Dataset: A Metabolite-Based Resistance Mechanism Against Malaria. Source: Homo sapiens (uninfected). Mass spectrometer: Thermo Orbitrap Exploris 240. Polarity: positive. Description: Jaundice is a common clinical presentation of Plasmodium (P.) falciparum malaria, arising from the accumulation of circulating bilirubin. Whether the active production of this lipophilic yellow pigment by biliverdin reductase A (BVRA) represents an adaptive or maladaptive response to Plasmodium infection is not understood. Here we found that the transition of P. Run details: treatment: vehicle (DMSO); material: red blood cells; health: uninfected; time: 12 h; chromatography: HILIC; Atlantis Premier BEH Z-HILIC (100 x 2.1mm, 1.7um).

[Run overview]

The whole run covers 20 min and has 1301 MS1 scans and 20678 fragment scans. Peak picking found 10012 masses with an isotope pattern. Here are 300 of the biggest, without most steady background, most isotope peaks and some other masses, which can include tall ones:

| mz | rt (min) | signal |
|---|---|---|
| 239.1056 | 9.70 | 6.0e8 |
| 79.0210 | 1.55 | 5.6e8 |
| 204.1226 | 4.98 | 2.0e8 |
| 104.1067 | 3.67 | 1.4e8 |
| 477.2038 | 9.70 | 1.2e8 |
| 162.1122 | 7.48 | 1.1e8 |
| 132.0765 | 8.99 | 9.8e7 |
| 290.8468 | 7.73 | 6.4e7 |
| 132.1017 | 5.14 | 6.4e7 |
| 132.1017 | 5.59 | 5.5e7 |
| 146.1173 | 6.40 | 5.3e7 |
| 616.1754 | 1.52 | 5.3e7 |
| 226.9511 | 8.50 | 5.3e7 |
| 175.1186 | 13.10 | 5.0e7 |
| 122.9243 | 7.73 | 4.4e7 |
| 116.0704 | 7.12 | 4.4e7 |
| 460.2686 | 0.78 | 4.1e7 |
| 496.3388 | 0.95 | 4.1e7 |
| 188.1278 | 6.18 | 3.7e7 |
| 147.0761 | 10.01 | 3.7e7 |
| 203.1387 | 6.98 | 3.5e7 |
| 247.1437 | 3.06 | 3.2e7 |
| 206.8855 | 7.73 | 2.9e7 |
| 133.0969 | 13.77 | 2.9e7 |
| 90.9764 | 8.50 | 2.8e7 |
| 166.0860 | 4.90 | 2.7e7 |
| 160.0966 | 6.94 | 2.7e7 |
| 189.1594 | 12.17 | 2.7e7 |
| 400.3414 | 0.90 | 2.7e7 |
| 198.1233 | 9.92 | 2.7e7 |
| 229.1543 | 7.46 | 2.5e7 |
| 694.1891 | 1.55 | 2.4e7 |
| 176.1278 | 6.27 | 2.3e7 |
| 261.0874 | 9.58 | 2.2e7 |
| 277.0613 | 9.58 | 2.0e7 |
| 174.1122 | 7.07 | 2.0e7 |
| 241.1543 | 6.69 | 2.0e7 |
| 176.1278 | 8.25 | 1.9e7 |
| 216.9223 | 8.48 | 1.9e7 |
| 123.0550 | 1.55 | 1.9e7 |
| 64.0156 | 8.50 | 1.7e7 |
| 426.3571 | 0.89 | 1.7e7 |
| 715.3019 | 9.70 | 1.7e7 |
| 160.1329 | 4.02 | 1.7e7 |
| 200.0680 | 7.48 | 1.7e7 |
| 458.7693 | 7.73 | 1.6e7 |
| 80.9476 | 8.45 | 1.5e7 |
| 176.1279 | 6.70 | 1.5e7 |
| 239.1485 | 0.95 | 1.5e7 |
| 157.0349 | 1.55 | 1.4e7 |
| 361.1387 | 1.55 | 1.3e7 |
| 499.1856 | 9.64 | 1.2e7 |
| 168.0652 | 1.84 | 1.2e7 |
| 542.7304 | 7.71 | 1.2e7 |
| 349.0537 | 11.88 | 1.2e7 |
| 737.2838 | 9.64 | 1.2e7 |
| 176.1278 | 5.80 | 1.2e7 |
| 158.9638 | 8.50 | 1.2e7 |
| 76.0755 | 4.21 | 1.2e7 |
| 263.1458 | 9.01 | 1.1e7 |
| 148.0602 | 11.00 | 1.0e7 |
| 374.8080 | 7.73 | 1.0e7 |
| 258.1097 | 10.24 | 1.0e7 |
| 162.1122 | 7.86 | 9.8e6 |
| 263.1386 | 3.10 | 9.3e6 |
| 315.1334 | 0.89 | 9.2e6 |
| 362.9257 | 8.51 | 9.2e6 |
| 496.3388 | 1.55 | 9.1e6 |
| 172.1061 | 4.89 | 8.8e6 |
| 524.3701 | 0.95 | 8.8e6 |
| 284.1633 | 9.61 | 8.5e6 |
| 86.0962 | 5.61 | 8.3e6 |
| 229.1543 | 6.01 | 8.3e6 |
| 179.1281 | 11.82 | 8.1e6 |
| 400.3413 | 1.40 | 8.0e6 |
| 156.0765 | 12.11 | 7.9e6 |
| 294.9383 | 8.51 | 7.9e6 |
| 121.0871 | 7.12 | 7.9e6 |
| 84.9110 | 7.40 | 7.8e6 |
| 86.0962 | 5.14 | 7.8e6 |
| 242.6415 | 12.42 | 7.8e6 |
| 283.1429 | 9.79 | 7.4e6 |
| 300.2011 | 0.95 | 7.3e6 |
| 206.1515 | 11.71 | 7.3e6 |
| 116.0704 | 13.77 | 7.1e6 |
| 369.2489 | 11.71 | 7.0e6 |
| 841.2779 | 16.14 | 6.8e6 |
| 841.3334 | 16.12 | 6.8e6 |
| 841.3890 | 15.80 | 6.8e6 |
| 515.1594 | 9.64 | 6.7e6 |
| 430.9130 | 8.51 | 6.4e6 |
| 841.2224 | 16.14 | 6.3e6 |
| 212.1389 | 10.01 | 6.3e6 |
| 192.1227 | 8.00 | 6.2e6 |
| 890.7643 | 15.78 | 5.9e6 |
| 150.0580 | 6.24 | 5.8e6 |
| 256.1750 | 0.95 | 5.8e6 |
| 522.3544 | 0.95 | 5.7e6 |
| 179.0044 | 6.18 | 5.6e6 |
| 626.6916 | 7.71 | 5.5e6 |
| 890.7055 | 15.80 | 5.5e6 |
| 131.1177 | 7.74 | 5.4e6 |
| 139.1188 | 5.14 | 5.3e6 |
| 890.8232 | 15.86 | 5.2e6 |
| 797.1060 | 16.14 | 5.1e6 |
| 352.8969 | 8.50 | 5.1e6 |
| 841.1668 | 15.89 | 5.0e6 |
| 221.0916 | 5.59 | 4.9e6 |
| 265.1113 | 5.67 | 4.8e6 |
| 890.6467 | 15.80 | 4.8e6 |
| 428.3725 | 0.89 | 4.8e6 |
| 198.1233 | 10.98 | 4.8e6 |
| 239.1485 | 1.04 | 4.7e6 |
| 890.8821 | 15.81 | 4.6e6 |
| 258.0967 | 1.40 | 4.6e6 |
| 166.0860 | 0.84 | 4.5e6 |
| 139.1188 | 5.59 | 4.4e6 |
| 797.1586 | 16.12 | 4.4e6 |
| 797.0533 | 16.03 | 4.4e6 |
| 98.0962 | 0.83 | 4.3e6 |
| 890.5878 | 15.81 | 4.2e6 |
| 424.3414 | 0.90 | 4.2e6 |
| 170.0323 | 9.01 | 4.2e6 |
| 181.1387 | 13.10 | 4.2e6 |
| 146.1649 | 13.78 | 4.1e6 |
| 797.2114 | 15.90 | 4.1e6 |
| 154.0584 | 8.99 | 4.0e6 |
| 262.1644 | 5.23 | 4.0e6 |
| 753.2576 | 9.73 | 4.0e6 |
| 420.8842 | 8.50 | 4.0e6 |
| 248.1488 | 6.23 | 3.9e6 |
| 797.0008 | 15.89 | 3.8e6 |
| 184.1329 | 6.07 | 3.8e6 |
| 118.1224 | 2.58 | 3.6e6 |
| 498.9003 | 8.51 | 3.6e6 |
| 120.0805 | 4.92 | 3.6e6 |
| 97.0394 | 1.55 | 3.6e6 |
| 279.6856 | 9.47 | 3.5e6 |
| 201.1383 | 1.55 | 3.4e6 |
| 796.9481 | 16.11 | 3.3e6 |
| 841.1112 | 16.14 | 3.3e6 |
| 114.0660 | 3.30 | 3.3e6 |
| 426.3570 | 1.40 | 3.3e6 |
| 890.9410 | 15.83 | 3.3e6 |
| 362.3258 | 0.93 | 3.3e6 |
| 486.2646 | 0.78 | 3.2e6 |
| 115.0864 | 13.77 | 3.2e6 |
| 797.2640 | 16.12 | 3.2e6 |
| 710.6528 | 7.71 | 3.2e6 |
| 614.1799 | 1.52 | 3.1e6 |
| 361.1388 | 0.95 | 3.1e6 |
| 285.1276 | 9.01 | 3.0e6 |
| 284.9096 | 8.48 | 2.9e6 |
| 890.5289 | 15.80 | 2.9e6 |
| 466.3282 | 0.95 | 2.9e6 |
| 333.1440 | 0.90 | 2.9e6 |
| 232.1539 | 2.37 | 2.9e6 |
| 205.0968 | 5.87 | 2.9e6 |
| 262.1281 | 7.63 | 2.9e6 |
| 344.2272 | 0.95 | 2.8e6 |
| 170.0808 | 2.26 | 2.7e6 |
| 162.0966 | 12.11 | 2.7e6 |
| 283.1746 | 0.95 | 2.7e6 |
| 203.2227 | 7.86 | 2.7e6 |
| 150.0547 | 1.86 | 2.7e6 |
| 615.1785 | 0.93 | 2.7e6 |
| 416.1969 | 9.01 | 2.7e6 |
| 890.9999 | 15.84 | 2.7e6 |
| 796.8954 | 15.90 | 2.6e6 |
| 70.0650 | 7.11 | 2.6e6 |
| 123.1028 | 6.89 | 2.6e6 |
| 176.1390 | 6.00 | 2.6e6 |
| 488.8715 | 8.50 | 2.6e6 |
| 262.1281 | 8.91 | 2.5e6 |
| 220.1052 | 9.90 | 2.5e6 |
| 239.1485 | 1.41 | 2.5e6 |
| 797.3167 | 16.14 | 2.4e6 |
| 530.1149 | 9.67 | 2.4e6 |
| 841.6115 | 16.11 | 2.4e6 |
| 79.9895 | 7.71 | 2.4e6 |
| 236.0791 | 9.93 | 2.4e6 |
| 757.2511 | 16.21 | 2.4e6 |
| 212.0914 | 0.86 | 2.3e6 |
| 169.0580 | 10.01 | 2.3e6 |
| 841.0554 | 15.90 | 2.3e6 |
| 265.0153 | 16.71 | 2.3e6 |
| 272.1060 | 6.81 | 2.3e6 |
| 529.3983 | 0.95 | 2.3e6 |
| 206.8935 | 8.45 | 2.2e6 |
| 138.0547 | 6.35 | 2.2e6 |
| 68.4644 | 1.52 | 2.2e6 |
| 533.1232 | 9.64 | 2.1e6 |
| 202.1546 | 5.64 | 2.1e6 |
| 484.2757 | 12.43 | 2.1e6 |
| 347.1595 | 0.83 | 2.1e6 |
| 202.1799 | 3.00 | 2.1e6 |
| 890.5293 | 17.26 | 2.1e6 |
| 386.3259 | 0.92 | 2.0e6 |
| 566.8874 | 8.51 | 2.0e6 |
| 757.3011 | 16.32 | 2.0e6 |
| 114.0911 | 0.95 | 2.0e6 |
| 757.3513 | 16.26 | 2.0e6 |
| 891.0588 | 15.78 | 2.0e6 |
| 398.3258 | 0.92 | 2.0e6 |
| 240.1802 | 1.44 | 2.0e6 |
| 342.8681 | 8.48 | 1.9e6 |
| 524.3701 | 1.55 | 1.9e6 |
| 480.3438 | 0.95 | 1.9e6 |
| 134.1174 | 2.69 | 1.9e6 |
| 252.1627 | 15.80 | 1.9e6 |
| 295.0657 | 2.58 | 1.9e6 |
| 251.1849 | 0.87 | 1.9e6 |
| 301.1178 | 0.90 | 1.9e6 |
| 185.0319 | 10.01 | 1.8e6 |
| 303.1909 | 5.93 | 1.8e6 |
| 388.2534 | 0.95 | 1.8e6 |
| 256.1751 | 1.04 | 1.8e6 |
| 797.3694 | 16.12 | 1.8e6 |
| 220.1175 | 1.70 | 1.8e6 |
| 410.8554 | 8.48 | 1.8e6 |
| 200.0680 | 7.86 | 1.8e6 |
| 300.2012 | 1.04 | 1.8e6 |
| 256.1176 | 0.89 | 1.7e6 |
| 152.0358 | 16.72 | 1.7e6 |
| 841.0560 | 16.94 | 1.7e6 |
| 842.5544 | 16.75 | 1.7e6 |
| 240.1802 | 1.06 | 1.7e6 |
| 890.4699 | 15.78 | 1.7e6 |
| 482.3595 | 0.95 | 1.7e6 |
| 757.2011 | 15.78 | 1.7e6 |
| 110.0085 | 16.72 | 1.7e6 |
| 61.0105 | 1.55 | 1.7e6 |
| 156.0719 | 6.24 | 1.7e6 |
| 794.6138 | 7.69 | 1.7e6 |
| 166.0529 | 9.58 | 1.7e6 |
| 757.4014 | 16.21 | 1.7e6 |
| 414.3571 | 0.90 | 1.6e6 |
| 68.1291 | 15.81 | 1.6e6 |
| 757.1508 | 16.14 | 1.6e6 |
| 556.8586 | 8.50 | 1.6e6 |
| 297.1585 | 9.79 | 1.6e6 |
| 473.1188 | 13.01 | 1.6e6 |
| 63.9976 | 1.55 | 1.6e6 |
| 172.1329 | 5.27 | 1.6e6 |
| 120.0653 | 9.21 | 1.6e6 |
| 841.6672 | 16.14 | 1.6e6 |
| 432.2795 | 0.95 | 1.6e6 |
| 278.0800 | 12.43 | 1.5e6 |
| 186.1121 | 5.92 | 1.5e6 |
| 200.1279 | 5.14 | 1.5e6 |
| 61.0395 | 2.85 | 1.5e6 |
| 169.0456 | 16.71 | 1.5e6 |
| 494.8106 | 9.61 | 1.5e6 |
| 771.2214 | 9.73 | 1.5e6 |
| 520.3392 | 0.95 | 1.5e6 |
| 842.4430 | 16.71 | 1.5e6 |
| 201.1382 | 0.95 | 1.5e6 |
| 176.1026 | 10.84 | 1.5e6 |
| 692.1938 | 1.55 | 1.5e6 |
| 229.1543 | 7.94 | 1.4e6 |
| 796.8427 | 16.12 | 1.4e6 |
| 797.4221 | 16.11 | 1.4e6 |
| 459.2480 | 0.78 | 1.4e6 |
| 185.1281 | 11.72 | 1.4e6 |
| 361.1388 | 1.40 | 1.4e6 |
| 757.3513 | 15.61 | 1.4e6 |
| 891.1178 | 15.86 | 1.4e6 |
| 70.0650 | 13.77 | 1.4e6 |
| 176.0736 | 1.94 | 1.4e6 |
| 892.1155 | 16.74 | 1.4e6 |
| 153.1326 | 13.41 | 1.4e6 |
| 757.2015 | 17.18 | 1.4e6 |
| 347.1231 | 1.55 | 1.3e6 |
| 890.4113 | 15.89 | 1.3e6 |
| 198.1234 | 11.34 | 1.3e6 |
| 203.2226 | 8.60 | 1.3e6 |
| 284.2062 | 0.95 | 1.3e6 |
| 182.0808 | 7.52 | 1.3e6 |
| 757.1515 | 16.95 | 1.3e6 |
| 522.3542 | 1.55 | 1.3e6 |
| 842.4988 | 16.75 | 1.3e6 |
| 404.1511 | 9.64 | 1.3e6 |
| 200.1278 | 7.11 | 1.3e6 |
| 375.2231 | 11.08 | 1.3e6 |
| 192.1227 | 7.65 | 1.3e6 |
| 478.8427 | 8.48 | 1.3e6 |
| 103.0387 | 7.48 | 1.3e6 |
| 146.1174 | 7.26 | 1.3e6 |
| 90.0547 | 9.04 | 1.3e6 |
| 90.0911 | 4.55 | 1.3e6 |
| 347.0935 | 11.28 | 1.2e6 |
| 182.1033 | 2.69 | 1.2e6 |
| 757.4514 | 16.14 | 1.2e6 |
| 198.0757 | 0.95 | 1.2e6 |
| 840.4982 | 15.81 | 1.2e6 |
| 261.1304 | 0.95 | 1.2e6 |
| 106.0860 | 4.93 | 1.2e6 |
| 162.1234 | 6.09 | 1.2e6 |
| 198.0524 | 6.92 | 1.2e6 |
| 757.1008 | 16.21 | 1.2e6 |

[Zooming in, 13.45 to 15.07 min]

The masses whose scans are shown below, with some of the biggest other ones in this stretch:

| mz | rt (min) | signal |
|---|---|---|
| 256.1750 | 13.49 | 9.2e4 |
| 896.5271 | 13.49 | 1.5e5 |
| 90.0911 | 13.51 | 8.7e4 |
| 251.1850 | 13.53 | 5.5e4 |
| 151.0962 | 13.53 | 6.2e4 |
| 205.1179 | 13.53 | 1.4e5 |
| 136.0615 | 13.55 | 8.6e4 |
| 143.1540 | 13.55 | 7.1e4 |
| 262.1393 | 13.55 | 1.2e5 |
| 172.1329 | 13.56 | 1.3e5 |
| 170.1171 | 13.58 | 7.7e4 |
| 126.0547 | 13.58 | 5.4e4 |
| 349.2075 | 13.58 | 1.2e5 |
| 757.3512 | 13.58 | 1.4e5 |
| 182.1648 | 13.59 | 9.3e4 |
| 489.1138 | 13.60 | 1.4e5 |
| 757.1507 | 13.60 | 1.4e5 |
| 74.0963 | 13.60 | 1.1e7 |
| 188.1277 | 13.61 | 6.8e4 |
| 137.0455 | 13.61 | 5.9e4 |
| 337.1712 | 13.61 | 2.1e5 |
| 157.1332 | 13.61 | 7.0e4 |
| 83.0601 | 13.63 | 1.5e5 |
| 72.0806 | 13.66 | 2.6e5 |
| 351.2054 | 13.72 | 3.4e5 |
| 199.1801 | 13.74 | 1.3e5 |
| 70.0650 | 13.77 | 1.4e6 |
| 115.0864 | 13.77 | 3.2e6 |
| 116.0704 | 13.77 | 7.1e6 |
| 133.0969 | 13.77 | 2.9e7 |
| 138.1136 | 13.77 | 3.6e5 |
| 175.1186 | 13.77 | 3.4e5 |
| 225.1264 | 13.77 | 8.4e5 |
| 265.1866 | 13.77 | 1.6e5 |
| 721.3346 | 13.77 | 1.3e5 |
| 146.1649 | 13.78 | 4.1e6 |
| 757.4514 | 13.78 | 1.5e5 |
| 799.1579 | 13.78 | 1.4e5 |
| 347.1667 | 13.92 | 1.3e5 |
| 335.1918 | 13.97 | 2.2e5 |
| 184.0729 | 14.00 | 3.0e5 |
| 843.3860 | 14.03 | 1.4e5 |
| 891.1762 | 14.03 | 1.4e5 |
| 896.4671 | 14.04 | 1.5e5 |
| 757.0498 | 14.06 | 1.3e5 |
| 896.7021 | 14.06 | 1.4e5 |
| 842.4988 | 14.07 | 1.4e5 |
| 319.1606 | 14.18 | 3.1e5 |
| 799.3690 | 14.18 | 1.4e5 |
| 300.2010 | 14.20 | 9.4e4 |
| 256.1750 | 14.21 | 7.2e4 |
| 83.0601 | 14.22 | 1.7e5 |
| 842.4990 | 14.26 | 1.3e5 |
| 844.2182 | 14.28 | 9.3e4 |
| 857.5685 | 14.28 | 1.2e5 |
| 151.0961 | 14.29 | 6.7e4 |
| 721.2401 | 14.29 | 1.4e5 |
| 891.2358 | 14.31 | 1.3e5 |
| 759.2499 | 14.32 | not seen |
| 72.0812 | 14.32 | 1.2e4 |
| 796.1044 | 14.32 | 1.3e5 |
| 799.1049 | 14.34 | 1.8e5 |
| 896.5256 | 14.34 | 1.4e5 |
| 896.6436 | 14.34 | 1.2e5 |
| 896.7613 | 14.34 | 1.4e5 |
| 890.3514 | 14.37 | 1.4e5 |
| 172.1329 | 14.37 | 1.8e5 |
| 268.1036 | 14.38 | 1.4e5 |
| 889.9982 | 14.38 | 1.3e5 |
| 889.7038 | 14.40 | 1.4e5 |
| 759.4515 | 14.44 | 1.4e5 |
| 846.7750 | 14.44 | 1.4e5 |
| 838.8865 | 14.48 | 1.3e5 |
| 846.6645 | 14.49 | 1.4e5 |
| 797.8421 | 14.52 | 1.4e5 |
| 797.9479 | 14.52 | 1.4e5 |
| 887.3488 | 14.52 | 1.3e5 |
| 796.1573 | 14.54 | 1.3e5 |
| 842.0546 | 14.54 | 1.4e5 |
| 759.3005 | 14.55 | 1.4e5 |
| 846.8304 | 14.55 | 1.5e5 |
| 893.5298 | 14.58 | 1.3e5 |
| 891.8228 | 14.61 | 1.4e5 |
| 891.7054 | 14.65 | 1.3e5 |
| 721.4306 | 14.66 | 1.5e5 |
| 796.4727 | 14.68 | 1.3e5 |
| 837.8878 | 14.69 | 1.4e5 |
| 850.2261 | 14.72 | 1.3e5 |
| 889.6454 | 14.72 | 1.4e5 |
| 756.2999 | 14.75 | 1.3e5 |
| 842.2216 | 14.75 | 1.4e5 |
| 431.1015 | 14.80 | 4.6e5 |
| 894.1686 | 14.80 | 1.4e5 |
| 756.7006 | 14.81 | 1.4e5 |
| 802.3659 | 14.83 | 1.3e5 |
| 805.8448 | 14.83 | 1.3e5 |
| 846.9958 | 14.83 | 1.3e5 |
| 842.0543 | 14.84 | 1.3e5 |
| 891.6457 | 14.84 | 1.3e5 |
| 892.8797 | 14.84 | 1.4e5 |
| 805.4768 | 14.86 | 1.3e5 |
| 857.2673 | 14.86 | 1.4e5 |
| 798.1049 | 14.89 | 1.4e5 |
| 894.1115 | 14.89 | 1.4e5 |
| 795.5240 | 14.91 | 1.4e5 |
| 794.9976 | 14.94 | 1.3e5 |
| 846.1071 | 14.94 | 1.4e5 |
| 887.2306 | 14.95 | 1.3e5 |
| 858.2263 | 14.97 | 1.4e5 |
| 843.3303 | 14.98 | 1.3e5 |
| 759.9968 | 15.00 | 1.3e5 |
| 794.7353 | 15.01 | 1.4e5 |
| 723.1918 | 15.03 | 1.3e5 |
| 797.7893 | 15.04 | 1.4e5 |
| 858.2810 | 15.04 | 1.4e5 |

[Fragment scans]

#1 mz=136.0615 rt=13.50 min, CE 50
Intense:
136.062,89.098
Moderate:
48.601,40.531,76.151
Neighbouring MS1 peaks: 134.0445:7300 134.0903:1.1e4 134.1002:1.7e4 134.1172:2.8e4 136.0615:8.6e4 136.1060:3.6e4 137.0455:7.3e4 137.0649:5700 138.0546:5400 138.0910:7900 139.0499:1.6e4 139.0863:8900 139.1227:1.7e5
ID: The ion is C5H6N5+. This scan alone may not settle the call.

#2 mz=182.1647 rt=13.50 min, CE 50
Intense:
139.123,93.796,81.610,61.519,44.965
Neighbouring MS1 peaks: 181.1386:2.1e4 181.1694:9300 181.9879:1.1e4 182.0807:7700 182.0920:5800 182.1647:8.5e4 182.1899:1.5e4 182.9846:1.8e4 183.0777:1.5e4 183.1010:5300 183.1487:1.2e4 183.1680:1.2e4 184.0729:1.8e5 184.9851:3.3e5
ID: Best ion formula, uncertain: C10H20N3+. This scan alone may not settle the call. Some main peaks are unassigned, so the spectrum may be mixed.

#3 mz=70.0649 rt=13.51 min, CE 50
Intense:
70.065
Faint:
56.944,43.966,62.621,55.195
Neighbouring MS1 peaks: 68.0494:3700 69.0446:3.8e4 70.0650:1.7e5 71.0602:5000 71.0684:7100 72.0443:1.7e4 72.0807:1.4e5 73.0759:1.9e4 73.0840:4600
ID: The ion is C4H8N+. This scan alone may not settle the call.

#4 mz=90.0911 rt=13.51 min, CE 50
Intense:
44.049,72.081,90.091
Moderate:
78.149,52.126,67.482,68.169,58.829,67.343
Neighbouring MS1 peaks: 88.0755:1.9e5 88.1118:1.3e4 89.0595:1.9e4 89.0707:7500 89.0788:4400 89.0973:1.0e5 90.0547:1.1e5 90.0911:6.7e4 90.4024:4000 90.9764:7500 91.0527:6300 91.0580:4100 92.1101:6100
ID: Mass differences fit H2O to 72.081, C2H6O to 44.049. Ion C4H12NO+, likely [M+H]+ of C4H11NO; structure open. Confidence 0.99. Class: Organonitrogen compounds. The spectrum may be mixed.
Ranked candidates for C4H11NO [M+H]+: 0.27 2-(ethylamino)ethanol, CCNCCO; 0.25 Dimethylethanolamine, CN(C)CCO; 0.05 3-(methylamino)propan-1-ol, CNCCCO; 0.43 none of these

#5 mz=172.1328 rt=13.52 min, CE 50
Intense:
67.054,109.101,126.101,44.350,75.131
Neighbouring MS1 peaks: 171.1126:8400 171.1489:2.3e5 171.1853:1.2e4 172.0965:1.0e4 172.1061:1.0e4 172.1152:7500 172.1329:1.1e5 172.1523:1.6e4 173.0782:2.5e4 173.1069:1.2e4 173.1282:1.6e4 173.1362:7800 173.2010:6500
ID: The ion is C9H18NO2+. Confidence 1.00. Class: Carboxylic acids and derivatives.

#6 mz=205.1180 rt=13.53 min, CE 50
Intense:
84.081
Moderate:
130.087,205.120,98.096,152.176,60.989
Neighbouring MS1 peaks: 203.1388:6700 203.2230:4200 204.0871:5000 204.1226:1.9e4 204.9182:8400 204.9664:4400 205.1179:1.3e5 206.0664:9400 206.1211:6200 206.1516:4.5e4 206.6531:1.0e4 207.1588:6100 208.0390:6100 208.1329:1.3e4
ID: Mass differences fit C2H5NO2 to 130.087. Ion C8H17N2O4+, likely [M+H]+ of C8H16N2O4; structure open. Confidence 0.83. Class: Carboxylic acids and derivatives.
Ranked candidates for C8H16N2O4 [M+H]+: 0.48 CML - carboxymethyl lysine, NC(CCCCNCC(=O)O)C(=O)O; 0.52 none of these

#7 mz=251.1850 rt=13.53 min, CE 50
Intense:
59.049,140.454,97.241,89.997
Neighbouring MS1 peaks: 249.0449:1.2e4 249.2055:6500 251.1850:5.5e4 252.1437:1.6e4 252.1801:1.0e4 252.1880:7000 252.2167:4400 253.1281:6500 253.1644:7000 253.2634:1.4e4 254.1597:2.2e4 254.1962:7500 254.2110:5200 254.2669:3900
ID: The ion is C12H27O5+. This scan alone may not settle the call. Some main peaks are unassigned, so the spectrum may be mixed.

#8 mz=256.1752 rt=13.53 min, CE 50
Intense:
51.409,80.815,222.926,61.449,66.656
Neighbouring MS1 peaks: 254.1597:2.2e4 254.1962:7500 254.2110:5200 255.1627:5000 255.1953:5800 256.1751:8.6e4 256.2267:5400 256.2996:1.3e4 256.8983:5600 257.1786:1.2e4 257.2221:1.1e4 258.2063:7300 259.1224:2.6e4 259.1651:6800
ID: The ion is C10H26NO6+. Another ion of the same compound would help confirm this. Some main peaks are unassigned, so the spectrum may be mixed.

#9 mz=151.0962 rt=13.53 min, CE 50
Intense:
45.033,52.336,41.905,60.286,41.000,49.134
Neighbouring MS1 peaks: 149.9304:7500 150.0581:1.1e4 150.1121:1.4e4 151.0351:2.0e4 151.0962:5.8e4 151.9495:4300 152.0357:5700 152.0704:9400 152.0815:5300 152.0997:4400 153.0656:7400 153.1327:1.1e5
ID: Ion C6H15O4+, likely [M+H]+ of C6H14O4; structure open. Some main peaks are unassigned, so the spectrum may be mixed.

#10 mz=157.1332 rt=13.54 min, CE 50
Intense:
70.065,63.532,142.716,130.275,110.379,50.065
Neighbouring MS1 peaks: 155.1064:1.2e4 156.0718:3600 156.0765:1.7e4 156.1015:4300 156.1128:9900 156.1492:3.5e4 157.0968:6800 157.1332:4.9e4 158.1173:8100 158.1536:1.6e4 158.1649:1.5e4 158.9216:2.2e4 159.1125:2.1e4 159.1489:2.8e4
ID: The ion is C8H17N2O+. This scan alone may not settle the call. Some main peaks are unassigned, so the spectrum may be mixed.

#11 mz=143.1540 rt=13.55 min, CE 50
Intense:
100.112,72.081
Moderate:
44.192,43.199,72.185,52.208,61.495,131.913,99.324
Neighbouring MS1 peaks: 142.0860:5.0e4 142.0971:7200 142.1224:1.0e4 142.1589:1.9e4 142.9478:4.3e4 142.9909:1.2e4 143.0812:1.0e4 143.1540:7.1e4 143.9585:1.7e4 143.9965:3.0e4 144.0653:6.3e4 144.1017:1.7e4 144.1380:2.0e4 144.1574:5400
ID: Ion C8H19N2+, likely [M+H]+ of C8H18N2; structure open. Confidence 0.86.

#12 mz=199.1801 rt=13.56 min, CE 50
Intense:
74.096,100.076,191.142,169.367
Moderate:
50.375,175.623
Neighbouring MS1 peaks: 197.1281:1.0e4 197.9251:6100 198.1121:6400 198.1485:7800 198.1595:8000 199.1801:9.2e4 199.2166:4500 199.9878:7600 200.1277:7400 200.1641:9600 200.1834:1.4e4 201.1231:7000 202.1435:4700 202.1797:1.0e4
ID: Ion C11H23N2O+, likely [M+H]+ of C11H22N2O; structure open. Confidence 0.89.
Ranked candidates for C11H22N2O [M+H]+: 0.37 3-cyclohexyl-1,1-diethylurea, CCN(CC)C(=O)NC1CCCCC1; 0.63 none of these

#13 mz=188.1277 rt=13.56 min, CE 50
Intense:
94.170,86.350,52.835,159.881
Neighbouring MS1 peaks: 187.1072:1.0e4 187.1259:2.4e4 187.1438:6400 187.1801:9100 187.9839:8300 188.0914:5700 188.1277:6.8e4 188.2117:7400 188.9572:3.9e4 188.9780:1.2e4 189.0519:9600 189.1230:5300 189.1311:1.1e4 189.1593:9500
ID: The ion is C9H18NO3+. This scan alone may not settle the call. Some main peaks are unassigned, so the spectrum may be mixed.

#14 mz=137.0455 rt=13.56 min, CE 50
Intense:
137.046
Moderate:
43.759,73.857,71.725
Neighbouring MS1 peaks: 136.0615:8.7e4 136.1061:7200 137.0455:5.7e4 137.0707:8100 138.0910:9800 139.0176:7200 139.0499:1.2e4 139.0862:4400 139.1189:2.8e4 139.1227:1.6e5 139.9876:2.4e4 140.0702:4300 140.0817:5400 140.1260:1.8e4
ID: The ion is C5H5N4O+. This scan alone may not settle the call.

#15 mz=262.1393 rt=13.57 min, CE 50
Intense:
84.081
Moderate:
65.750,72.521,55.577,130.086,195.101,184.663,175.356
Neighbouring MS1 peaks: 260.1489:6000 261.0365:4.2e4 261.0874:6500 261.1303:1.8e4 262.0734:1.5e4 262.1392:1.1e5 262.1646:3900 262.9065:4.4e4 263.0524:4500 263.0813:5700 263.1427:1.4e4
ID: Best ion formula, uncertain: C10H20N3O5+. Confidence 0.79.
Ranked candidates for C10H19N3O5 [M+H]+: 0.15 Alpha-Aspartyl-lysine, NCCCCC(NC(=O)C(N)CC(=O)O)C(=O)O; 0.04 H-Lys-Asp-OH, NCCCCC(N)C(=O)NC(CC(=O)O)C(=O)O; 0.03 Aspartylysine, NCCCCC(NC(=O)CC(N)C(=O)O)C(=O)O; 0.78 none of these

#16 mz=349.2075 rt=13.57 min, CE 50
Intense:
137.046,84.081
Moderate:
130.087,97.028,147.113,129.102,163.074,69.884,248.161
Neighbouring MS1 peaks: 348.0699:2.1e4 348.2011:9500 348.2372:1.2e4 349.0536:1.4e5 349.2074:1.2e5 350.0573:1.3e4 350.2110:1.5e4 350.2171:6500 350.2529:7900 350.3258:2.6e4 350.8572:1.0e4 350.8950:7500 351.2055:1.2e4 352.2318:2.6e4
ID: Ion C14H29N4O6+, likely [M+H]+ of C14H28N4O6; structure open. Confidence 0.87. The spectrum may be mixed.
Ranked candidates for C14H28N4O6 [M+H]+: 0.43 Thr-Thr-Lys, CC(O)C(N)C(=O)NC(C(=O)NC(CCCCN)C(=O)O)C(C)O; 0.57 none of these

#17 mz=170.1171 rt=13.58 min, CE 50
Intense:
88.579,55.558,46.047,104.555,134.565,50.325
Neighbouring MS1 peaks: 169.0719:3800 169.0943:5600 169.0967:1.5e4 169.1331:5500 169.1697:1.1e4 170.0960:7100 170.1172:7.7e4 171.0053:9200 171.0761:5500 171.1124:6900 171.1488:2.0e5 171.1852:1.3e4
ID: The ion is C9H16NO2+. This scan alone may not settle the call. Some main peaks are unassigned, so the spectrum may be mixed.

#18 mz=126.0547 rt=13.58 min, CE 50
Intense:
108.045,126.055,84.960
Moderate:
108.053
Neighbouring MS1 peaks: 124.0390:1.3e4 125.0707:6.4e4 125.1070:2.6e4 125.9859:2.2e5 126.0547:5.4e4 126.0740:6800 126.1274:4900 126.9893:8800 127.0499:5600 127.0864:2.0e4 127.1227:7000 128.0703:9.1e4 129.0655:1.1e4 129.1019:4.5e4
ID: Mass differences fit H2O to 108.045. Ion C6H8NO2+, likely [M+H]+ of C6H7NO2; structure open. Confidence 0.79. The spectrum may be mixed.

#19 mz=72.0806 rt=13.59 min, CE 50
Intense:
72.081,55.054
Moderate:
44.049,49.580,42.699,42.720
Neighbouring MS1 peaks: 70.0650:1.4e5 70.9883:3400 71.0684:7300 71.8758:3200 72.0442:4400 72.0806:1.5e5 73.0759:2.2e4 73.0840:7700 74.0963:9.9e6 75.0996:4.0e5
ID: Mass differences fit NH3 to 55.054, C2H4 to 44.049. Ion C4H10N+, likely [M+H]+ of C4H9N; structure open. Confidence 0.88.
Ranked candidates: 0.22 Pyrrolidine, C1CCNC1 as [M+H]+; 0.03 1-aminobutan-2-ol, CCC(O)CN as [M+H-H2O]+; 0.75 none of these

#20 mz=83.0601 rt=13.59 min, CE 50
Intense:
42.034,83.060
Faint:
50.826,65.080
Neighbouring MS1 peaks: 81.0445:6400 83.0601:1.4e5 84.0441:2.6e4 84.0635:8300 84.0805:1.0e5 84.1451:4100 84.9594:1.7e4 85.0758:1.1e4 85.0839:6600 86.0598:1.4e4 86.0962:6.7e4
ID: The ion is C4H7N2+. This scan alone may not settle the call. Confidence 0.98.

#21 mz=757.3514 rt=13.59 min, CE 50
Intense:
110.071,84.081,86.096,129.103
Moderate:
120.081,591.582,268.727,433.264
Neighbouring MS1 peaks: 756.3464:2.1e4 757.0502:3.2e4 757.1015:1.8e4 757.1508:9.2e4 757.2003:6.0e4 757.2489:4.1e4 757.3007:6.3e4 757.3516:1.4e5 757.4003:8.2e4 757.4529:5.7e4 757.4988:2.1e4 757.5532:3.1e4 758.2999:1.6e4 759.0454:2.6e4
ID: Small ions: 120.081 C8H10N+, 110.071 C5H8N3+, 86.096 C5H12N+, 84.081 C5H10N+. Possible markers: 120.081 (phenylalanine immonium), 110.071 (histidine immonium), 86.096 (leucine or isoleucine immonium). Formula: undetermined. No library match. The spectrum may be mixed.

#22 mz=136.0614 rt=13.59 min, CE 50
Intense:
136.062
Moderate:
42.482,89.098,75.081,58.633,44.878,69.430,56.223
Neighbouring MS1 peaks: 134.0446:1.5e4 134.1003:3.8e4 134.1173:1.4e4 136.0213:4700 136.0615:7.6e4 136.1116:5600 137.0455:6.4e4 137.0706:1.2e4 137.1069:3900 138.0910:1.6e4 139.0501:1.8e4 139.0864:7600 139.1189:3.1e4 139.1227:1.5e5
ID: The ion is C5H6N5+. This scan alone may not settle the call.

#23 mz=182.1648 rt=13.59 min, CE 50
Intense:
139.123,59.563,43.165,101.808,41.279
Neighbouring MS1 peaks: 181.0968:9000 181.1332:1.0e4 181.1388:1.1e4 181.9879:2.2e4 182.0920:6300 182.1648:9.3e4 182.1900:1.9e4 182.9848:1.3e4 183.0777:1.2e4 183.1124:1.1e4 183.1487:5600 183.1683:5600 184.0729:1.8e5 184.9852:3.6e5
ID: The ion is C10H20N3+. This scan alone may not settle the call. Some main peaks are unassigned, so the spectrum may be mixed.

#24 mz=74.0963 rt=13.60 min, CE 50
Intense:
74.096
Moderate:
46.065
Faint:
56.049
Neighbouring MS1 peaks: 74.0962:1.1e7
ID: Mass differences fit C2H4 to 46.065. The ion is C4H12N+. Confidence 1.00. Class: Organonitrogen compounds. Possibly formed in the source.

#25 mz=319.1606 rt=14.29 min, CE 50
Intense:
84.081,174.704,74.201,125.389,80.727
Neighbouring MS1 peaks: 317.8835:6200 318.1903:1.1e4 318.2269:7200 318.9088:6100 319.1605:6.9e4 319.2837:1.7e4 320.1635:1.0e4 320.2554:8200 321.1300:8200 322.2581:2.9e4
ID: The ion is C12H23N4O6+. This scan alone may not settle the call. Some main peaks are unassigned, so the spectrum may be mixed.

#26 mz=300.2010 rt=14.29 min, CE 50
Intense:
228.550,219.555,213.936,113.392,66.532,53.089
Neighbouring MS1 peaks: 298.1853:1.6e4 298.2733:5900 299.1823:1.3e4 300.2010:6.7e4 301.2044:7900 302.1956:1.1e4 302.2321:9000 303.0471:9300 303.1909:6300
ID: Best ion formula, uncertain: C12H30NO7+. Another ion of the same compound would help confirm this. Some main peaks are unassigned, so the spectrum may be mixed.

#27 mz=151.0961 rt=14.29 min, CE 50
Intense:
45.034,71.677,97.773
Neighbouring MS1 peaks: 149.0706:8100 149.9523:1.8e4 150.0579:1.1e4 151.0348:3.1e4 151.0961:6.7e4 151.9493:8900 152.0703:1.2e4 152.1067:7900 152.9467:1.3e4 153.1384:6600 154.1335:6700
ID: Ion C6H15O4+, likely [M+H]+ of C6H14O4; structure open. This scan alone may not settle the call. Confidence 0.79.
Ranked candidates for C6H14O4 [M+H]+: 0.39 Triethylene glycol, OCCOCCOCCO; 0.03 1-[1-(1-hydroxyethoxy)ethoxy]ethanol, CC(O)OC(C)OC(C)O; 0.58 none of these

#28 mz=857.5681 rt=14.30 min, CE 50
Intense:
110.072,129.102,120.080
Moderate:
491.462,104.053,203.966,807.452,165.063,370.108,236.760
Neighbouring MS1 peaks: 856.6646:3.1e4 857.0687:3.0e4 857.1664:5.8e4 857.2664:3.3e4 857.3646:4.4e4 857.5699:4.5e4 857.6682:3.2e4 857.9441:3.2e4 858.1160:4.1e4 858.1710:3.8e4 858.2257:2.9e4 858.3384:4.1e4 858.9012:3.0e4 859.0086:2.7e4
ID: Small ions: 129.102 C6H13N2O+, 110.072 C5H8N3+. Possible markers: 110.072 (histidine immonium). Formula: undetermined. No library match. The spectrum may be mixed.

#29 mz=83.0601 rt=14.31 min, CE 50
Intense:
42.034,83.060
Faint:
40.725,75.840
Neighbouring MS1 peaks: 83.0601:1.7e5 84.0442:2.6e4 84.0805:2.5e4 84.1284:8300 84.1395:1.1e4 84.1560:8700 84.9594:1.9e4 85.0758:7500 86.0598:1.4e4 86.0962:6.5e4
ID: The ion is C4H7N2+. This scan alone may not settle the call. Confidence 0.97.

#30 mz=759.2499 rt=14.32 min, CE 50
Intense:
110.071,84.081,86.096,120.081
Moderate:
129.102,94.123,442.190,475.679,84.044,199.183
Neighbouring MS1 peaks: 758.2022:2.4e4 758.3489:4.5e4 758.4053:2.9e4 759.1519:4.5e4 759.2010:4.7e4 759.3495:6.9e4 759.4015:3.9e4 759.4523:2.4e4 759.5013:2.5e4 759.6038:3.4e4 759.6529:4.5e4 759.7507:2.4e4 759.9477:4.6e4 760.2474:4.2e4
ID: Small ions: 129.102 C6H13N2O+, 120.081 C8H10N+, 110.071 C5H8N3+, 86.096 C5H12N+, 84.081 C5H10N+. Possible markers: 120.081 (phenylalanine immonium), 110.071 (histidine immonium), 86.096 (leucine or isoleucine immonium). Ranked ion formulas (unconfirmed): C38H39N4O13+ 0.11. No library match.

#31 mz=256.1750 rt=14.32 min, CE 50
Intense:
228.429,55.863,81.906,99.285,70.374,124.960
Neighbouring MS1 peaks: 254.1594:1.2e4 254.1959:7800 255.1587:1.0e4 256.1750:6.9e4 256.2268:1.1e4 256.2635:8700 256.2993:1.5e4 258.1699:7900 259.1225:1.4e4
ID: The ion is C10H26NO6+. Another ion of the same compound would help confirm this. Some main peaks are unassigned, so the spectrum may be mixed.

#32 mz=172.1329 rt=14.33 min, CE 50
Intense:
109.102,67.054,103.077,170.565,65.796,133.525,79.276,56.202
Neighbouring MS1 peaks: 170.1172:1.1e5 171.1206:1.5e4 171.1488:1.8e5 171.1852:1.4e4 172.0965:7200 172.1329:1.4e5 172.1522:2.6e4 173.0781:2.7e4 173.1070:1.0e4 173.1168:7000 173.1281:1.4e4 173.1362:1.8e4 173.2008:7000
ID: The ion is C9H18NO2+. Some main peaks are unassigned, so the spectrum may be mixed.

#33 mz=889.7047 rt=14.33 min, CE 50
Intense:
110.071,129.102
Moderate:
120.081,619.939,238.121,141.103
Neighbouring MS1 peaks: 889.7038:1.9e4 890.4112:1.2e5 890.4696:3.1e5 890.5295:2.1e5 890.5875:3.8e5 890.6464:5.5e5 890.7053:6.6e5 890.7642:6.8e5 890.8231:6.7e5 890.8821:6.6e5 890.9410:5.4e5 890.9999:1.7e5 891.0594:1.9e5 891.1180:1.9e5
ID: Small ions: 129.102 C6H13N2O+, 120.081 C8H10N+, 110.071 C5H8N3+. Possible markers: 120.081 (phenylalanine immonium), 110.071 (histidine immonium). Formula: undetermined. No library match. The spectrum may be mixed.

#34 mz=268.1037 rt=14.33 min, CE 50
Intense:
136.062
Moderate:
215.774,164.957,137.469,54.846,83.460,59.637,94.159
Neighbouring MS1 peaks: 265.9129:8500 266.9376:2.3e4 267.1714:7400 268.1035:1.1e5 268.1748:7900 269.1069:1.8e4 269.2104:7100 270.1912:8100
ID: Mass differences fit C5H8O4 to 136.062. The ion is C10H14N5O4+. Confidence 0.93.
Ranked candidates for C10H13N5O4 [M+H]+: 0.15 2-(hydroxymethyl)-5-(2-imino-1H-purin-9-yl)oxolane-3,4-diol, N=c1nc2c(c[nH]1)ncn2C1OC(CO)C(O)C1O; 0.05 Adenosine, Nc1ncnc2c1ncn2C1OC(CO)C(O)C1O; 0.04 2-(6-aminopurin-9-yl)oxane-3,4,5-triol, Nc1ncnc2c1ncn2C1OCC(O)C(O)C1O; 0.76 none of these

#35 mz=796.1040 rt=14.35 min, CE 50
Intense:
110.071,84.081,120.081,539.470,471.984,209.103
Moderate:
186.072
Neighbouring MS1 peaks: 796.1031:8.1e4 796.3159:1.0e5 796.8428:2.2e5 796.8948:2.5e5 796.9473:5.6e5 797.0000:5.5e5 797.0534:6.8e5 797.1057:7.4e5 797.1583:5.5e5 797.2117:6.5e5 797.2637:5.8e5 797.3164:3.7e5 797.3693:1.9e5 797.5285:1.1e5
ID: Small ions: 120.081 C8H10N+, 110.071 C5H8N3+, 84.081 C5H10N+. Possible markers: 120.081 (phenylalanine immonium), 110.071 (histidine immonium), 84.081 (lysine or pipecolate immonium). Formula: undetermined. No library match. The spectrum may be mixed.

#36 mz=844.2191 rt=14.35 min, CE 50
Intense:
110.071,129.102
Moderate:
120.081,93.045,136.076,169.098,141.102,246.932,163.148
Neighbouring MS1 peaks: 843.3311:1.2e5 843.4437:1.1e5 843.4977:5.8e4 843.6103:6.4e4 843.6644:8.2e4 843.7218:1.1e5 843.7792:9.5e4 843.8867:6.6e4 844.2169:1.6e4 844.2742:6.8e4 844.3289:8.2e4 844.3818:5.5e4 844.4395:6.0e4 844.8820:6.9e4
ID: Small ions: 141.102 C7H13N2O+, 129.102 C6H13N2O+, 120.081 C8H10N+, 110.071 C5H8N3+, 93.045 C5H5N2+. Possible markers: 120.081 (phenylalanine immonium), 110.071 (histidine immonium). Formula: undetermined. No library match. The spectrum may be mixed.

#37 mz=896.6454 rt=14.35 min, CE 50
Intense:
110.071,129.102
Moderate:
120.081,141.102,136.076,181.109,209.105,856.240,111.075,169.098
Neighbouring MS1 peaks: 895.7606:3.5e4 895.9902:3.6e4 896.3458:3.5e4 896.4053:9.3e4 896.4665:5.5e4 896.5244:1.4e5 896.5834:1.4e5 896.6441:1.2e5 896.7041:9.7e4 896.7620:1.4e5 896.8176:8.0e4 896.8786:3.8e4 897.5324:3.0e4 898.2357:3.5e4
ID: Small ions: 141.102 C7H13N2O+, 136.076 C8H10NO+, 129.102 C6H13N2O+, 120.081 C8H10N+, 110.071 C5H8N3+. Possible markers: 120.081 (phenylalanine immonium), 110.071 (histidine immonium). Formula: undetermined. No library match. The spectrum may be mixed.

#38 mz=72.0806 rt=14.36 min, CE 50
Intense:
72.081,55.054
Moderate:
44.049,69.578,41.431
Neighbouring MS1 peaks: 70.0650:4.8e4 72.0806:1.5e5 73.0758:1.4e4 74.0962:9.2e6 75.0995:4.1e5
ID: Mass differences fit NH3 to 55.054, C2H4 to 44.049. Ion C4H10N+, likely [M+H]+ of C4H9N; structure open. Confidence 0.88.
Ranked candidates: 0.22 Pyrrolidine, C1CCNC1 as [M+H]+; 0.03 1-aminobutan-2-ol, CCC(O)CN as [M+H-H2O]+; 0.75 none of these

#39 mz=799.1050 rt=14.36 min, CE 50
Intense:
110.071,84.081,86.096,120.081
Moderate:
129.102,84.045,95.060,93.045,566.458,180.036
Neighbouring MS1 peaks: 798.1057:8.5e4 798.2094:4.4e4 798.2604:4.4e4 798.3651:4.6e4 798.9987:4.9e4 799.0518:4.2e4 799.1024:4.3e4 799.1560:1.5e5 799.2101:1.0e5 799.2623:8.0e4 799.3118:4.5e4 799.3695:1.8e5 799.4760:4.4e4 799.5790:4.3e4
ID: Small ions: 129.102 C6H13N2O+, 120.081 C8H10N+, 110.071 C5H8N3+, 86.096 C5H12N+, 84.081 C5H10N+. Possible markers: 120.081 (phenylalanine immonium), 110.071 (histidine immonium), 86.096 (leucine or isoleucine immonium). Formula: undetermined. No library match. The spectrum may be mixed.

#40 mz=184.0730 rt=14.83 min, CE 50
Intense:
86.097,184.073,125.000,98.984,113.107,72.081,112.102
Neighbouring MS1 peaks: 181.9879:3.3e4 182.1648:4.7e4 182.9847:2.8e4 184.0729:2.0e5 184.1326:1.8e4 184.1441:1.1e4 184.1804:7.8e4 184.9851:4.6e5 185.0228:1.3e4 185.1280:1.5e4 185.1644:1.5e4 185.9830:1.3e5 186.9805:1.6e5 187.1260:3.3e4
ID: C5H15NO4P, seen as [M]+; assigned to Phosphocholine, C[N+](C)(C)CCOP(=O)([O-])O. Confidence 0.92.
Ranked candidates for C5H14NO4P [M]+: 0.92 Phosphocholine, C[N+](C)(C)CCOP(=O)([O-])O; 0.08 none of these

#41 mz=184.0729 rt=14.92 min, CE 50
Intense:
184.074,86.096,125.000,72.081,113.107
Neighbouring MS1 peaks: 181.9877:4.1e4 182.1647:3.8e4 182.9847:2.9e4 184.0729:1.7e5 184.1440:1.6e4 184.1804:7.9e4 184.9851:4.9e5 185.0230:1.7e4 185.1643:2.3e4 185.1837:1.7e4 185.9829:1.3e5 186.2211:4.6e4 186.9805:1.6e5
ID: C5H15NO4P, seen as [M]+; assigned to Phosphocholine, C[N+](C)(C)CCOP(=O)([O-])O. Confidence 0.93.
Ranked candidates for C5H14NO4P [M]+: 0.93 Phosphocholine, C[N+](C)(C)CCOP(=O)([O-])O; 0.07 none of these

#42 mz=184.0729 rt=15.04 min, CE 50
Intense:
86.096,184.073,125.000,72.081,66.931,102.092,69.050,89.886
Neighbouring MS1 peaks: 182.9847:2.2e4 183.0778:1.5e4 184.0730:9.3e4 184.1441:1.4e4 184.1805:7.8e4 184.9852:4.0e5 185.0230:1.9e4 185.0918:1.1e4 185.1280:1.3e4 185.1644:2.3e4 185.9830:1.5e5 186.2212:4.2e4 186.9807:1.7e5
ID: The ion is C5H15NO4P+. Confidence 1.00.

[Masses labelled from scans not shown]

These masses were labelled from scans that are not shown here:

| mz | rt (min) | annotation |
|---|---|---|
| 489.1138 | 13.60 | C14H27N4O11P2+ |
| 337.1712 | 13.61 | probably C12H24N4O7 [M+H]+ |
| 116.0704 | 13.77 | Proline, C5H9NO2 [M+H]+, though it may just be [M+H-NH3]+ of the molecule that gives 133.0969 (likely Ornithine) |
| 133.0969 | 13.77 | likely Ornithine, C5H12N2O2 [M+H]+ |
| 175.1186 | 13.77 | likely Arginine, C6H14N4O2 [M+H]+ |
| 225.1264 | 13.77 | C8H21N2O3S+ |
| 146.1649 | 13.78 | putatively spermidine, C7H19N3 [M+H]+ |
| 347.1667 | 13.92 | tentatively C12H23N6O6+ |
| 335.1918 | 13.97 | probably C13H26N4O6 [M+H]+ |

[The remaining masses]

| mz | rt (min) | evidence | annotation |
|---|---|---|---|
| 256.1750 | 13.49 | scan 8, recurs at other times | probably C10H26NO6+ (the spectrum may be mixed) (perhaps background, or a peak's tail) |
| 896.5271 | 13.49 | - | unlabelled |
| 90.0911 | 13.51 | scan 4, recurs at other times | probably C4H11NO [M+H]+ (the spectrum may be mixed) (perhaps background, or a peak's tail) |
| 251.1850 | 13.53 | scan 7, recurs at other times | probably C12H27O5+ (the spectrum may be mixed) (perhaps background, or a peak's tail) |
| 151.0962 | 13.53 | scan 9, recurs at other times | probably C6H14O4 [M+H]+ (the spectrum may be mixed) (perhaps background, or a peak's tail) |
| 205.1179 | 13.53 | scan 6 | probably C8H16N2O4 [M+H]+ |
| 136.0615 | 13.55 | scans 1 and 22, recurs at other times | probably C5H6N5+ (perhaps background, or a peak's tail) |
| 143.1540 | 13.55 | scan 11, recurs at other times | probably C8H18N2 [M+H]+ (perhaps background, or a peak's tail) |
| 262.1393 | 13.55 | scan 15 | tentatively C10H20N3O5+ |
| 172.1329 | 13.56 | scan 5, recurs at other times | C9H18NO2+ (perhaps background, or a peak's tail) |
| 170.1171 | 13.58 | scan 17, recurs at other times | probably C9H16NO2+ (the spectrum may be mixed) (perhaps background, or a peak's tail) |
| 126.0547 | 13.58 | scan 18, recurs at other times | probably C6H7NO2 [M+H]+ (the spectrum may be mixed) (perhaps background, or a peak's tail) |
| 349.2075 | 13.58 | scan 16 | probably C14H28N4O6 [M+H]+ (the spectrum may be mixed) |
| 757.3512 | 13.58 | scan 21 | unlabelled |
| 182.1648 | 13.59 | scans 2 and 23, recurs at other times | tentatively C10H20N3+ (the spectrum may be mixed) (perhaps background, or a peak's tail) |
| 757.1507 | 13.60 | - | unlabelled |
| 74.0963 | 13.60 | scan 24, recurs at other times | C4H12N+ (perhaps background, or a peak's tail) |
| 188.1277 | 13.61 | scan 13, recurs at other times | probably C9H18NO3+ (the spectrum may be mixed) (perhaps background, or a peak's tail) |
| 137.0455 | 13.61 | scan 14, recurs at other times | probably C5H5N4O+ (perhaps background, or a peak's tail) |
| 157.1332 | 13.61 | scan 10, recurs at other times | probably C8H17N2O+ (the spectrum may be mixed) (perhaps background, or a peak's tail) |
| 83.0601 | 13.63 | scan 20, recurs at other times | probably C4H7N2+ (perhaps background, or a peak's tail) |
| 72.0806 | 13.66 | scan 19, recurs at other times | probably C4H9N [M+H]+ (perhaps background, or a peak's tail) |
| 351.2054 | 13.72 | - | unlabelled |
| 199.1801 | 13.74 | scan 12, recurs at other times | probably C11H22N2O [M+H]+ (perhaps background, or a peak's tail) |
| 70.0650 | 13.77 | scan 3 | probably C4H8N+ |
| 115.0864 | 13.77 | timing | probably [M+H-H2O]+ of the molecule that gives 133.0969 (likely Ornithine) |
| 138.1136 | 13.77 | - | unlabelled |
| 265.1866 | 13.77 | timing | probably [2M+H]+ of the molecule that gives 133.0969 (likely Ornithine) |
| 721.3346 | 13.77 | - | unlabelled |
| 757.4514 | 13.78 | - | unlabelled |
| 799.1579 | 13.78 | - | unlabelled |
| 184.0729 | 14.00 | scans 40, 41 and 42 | Phosphocholine, C5H15NO4P [M]+ |
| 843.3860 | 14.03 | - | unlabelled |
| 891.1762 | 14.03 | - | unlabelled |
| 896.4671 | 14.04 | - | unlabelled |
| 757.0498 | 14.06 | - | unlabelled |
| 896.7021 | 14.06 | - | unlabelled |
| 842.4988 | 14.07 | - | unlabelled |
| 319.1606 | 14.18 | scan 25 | probably C12H23N4O6+ (the spectrum may be mixed) |
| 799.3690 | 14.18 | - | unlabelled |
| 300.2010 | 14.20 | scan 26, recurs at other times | tentatively C12H30NO7+ (the spectrum may be mixed) (perhaps background, or a peak's tail) |
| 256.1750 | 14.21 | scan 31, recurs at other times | probably C10H26NO6+ (the spectrum may be mixed) (perhaps background, or a peak's tail) |
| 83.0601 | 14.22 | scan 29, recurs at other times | probably C4H7N2+ (perhaps background, or a peak's tail) |
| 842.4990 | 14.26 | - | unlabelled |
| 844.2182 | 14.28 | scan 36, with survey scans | probably an isotope peak of 843.7216 |
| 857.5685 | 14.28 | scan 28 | unlabelled |
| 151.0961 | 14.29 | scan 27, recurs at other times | probably C6H14O4 [M+H]+ (perhaps background, or a peak's tail) |
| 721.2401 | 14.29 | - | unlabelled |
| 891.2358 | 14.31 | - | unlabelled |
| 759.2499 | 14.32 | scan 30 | unlabelled |
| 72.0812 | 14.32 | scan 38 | probably C4H9N [M+H]+ |
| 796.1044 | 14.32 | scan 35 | unlabelled |
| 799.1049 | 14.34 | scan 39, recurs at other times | unlabelled (perhaps background, or a peak's tail) |
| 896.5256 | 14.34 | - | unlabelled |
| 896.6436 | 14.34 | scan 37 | unlabelled |
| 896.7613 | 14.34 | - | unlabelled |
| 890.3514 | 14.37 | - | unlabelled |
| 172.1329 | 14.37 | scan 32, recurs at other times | probably C9H18NO2+ (the spectrum may be mixed) (perhaps background, or a peak's tail) |
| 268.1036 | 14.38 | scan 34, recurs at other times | C10H14N5O4+ (perhaps background, or a peak's tail) |
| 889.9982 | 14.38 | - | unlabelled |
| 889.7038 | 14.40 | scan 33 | unlabelled |
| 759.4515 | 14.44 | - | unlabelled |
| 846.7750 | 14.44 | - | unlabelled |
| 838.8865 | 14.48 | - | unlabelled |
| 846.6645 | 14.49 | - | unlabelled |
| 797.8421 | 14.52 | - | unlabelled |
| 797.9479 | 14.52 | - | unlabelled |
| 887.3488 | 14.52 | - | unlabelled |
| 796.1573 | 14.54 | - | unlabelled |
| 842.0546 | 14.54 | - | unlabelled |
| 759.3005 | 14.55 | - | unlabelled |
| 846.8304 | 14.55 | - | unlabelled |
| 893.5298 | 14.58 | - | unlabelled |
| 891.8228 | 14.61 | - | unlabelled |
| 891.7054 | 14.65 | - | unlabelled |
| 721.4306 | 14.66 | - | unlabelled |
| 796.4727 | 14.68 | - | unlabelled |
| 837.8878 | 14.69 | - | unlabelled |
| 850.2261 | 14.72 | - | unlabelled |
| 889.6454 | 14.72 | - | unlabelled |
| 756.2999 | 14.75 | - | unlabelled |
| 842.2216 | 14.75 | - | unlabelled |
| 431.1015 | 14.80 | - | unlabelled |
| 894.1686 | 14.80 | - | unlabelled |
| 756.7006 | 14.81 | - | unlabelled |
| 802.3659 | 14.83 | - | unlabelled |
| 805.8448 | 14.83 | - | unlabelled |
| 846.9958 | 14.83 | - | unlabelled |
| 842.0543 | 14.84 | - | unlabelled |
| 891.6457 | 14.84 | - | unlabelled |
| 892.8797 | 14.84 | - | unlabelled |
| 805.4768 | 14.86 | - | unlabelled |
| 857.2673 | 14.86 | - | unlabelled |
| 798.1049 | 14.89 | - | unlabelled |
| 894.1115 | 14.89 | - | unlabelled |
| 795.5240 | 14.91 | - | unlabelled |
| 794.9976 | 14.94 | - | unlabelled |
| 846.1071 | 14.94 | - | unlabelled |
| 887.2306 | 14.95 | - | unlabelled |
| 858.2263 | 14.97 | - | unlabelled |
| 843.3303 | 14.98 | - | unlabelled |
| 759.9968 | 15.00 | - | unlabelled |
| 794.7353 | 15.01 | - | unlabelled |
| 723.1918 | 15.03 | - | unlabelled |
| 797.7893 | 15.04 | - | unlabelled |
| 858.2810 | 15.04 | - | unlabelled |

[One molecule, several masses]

- At 13.77 min, 3 masses probably come from one molecule, likely Ornithine (C5H12N2O2): 133.0969 [M+H]+, 115.0864 [M+H-H2O]+ and 265.1866 [2M+H]+.